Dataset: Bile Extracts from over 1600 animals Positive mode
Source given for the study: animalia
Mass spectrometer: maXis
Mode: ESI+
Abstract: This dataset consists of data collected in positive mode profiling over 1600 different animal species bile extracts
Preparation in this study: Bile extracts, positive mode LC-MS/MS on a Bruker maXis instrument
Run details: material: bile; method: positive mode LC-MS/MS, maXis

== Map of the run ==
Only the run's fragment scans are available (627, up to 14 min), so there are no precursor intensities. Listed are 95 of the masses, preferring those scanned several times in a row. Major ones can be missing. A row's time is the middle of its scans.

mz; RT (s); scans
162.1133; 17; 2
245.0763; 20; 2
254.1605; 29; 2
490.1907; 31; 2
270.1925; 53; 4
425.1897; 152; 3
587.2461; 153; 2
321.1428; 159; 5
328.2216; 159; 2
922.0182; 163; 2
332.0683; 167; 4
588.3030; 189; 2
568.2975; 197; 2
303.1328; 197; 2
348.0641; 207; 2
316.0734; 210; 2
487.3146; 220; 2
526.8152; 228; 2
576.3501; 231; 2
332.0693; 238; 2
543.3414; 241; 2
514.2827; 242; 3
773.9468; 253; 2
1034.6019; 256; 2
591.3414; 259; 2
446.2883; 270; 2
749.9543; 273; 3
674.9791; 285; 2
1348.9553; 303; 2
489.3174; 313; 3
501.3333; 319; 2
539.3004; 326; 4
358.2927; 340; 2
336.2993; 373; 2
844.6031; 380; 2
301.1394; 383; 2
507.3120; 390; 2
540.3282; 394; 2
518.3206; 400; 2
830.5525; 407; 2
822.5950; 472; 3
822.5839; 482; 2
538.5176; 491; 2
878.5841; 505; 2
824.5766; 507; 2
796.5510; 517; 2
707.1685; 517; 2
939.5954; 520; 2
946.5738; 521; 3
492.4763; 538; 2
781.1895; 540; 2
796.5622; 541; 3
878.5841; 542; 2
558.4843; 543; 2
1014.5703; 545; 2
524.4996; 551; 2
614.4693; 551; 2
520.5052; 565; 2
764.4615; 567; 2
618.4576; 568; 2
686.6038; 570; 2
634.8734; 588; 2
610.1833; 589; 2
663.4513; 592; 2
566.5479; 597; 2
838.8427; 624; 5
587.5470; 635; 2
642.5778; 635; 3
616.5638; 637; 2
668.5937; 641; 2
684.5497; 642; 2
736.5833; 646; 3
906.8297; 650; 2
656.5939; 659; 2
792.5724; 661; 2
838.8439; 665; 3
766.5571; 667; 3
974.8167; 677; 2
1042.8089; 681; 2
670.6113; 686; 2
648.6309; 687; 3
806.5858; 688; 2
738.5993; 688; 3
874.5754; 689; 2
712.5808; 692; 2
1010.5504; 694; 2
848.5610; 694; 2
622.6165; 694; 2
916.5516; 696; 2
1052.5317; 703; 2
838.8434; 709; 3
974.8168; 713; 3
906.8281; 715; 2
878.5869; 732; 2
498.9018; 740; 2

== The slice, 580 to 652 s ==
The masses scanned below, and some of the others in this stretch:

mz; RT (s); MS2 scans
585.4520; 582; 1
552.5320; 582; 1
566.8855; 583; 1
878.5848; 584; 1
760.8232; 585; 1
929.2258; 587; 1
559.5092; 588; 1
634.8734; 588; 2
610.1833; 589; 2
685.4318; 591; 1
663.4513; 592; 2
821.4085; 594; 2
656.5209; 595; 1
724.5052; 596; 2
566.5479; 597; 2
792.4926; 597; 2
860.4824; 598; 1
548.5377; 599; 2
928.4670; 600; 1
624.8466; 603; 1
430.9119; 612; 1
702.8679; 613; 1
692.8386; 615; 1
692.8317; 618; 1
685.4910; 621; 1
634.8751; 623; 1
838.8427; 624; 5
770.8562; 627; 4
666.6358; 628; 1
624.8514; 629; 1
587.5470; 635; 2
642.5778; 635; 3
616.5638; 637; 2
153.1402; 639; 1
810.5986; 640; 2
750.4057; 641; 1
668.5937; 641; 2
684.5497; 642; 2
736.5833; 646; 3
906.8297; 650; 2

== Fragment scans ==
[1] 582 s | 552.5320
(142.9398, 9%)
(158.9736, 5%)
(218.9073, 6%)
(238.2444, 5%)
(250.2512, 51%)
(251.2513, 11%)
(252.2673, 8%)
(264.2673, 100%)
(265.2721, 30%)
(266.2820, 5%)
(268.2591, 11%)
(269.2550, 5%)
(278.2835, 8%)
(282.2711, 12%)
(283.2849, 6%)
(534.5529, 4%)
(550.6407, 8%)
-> Best ion formula, uncertain: C35H70NO3+. This ion alone may not settle the call. Estimated probability 0.58.
Peak assignments:
250.2512 C17H32N+
252.2673 C17H34N+
264.2673 C18H34N+
266.2820 C18H36N+
278.2835 C19H36N+

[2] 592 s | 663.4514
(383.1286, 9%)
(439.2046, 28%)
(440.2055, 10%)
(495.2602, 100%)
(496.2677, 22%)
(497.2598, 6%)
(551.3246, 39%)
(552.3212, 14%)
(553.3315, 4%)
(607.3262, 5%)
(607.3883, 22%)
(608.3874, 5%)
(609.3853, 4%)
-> The ion is C42H64O4P+. This scan alone may not settle the call. Some main peaks are unassigned, so the spectrum may be mixed.

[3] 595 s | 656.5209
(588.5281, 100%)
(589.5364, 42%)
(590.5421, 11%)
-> Reads as inorganic or metal-containing ion. Estimated probability 0.80.

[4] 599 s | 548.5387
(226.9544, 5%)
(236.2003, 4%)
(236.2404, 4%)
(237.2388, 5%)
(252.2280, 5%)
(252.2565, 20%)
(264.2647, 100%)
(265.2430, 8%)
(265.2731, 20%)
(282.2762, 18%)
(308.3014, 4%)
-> The ion is C36H70NO2+. This scan alone may not settle the call. Some main peaks are unassigned, so the spectrum may be mixed.

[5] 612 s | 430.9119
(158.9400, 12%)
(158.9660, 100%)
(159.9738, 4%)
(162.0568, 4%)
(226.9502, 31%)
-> Reads as salt cluster ion. Estimated probability 0.80.

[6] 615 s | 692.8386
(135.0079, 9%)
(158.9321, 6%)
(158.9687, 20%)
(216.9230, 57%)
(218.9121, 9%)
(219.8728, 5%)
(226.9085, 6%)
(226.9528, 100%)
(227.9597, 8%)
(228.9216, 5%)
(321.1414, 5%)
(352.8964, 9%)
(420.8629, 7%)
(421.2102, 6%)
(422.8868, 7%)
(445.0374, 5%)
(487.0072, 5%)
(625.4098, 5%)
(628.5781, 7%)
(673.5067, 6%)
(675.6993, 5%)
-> Reads as inorganic or metal-containing ion. Estimated probability 0.80.

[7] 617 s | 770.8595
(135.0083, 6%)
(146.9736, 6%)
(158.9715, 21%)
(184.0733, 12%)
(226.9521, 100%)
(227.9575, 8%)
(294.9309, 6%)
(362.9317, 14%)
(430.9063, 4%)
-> Probably not a sample metabolite as such: salt cluster ion, C11H7O18F6Na10+. Estimated probability 0.90.

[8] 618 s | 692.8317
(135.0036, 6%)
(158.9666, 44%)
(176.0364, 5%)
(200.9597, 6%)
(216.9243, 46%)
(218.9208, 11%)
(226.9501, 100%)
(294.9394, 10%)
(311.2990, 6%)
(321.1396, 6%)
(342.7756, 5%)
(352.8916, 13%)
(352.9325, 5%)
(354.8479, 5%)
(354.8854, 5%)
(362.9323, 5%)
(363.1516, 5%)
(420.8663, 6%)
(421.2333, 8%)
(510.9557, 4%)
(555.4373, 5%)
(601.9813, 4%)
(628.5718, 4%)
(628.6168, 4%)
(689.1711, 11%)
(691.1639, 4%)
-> Reads as inorganic or metal-containing ion. Estimated probability 0.80.

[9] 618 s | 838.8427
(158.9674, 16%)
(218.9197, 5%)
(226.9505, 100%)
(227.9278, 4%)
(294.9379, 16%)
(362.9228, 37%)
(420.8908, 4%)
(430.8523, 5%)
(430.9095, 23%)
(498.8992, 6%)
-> Reads as salt cluster ion. Estimated probability 0.89.

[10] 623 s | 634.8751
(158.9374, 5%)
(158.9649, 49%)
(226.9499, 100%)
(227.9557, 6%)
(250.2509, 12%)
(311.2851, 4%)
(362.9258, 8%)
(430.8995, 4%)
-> Reads as salt cluster ion. Estimated probability 0.80.

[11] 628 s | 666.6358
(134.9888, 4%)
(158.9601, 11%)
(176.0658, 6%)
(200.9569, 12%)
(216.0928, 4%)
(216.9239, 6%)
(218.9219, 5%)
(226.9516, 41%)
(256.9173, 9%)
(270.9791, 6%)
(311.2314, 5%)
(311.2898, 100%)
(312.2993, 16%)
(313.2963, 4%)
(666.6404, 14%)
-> Best ion formula, uncertain: C42H84NO4+. This scan alone may not settle the call. Some main peaks are unassigned, so the spectrum may be mixed.

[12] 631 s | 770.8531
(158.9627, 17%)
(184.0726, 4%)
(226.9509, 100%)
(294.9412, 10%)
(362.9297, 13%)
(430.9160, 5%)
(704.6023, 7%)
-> Reads as salt cluster ion. Estimated probability 0.90.

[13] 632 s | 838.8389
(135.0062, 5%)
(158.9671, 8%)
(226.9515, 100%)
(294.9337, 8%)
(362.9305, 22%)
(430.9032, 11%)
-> Reads as salt cluster ion. This scan alone may not settle the call. Estimated probability 0.88.

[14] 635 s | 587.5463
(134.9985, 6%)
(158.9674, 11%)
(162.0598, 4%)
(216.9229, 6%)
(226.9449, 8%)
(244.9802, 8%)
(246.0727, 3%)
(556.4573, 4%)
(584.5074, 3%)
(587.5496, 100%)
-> Reads as inorganic or metal-containing ion. This scan alone may not settle the call. Estimated probability 0.78.

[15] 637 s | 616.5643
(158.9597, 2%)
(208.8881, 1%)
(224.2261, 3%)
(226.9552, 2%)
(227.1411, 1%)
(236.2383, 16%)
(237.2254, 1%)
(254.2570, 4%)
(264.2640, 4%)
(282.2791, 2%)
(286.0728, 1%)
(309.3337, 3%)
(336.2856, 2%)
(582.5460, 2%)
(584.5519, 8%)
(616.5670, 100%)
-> Best ion formula, uncertain: C40H74NO3+. This scan alone may not settle the call.

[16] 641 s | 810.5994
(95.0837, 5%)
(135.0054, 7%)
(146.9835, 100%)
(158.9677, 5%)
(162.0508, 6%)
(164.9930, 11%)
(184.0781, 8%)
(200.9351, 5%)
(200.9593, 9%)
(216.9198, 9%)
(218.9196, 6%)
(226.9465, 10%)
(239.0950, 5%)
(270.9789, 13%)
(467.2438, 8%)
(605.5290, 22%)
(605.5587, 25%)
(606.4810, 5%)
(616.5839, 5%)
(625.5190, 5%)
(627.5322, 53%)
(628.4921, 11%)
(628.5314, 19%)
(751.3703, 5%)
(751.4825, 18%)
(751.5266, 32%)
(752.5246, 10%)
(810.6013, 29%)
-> Likely the lipid PC 38:4 (C46H84NO8P, [M+H]+). Estimated probability 0.84.
Peak assignments:
146.9835 C4H4O4P+
158.9677 CH4O7P+
184.0781 C12H10NO+
605.5290 C35H74O5P+
628.5314 C40H70NO4+ (loss of C6H15O4P)
751.5266 C43H76O8P+ (loss of C3H9N)
752.5246 C42H75NO8P+ (loss of C4H10)
810.6013 precursor

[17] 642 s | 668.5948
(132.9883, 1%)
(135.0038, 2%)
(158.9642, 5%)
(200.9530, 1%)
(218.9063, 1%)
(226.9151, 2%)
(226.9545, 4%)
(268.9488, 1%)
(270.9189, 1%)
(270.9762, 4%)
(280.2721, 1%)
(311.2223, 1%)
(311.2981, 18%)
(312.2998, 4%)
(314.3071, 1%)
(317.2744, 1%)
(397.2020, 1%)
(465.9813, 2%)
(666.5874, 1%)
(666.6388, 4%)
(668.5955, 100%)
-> Best ion formula, uncertain: C44H78NO3+. This scan alone may not settle the call.

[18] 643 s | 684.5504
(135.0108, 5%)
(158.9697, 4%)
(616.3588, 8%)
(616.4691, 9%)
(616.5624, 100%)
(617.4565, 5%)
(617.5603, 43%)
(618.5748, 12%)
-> Reads as inorganic or metal-containing ion. Estimated probability 0.80.

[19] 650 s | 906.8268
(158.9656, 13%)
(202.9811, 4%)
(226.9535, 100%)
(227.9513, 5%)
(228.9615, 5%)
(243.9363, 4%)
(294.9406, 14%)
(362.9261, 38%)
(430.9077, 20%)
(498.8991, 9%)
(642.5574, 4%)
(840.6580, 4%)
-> Reads as salt cluster ion. Estimated probability 0.90.

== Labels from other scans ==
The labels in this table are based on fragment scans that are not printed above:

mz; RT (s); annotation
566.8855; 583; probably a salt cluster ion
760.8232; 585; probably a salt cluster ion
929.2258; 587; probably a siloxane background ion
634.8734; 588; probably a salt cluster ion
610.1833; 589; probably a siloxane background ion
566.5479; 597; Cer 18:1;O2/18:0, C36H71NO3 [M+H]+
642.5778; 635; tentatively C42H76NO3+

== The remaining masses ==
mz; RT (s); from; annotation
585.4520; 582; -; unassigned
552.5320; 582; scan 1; tentatively C35H70NO3+
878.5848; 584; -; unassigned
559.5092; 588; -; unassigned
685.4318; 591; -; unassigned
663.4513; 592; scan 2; probably C42H64O4P+ (the spectrum may be mixed)
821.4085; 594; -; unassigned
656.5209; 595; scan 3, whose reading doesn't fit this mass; unassigned
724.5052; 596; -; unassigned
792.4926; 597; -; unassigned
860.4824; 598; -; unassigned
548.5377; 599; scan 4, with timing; probably [M+H-H2O]+ of the molecule that gives 566.5479 (Cer 18:1;O2/18:0)
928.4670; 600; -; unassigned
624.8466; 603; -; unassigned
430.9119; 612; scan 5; probably a salt cluster ion
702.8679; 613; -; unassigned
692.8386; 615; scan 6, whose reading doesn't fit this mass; unassigned
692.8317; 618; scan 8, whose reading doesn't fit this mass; unassigned
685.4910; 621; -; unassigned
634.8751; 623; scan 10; probably a salt cluster ion
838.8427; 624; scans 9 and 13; probably a salt cluster ion
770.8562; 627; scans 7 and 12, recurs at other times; probably a salt cluster ion (perhaps background, or a peak's tail)
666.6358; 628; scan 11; tentatively C42H84NO4+ (the spectrum may be mixed)
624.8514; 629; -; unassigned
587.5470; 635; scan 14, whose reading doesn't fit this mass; unassigned
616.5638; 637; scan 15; tentatively C40H74NO3+
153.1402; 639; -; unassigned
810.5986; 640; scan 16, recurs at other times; likely PC 38:4, C46H84NO8P [M+H]+ (perhaps background, or a peak's tail)
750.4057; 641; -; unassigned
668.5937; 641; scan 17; tentatively C44H78NO3+
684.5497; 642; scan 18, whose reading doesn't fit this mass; unassigned
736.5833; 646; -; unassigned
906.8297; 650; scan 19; probably a salt cluster ion

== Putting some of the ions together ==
- At 597 s, 2 masses probably come from one molecule, Cer 18:1;O2/18:0 (C36H71NO3): 566.5479 [M+H]+ and 548.5377 [M+H-H2O]+.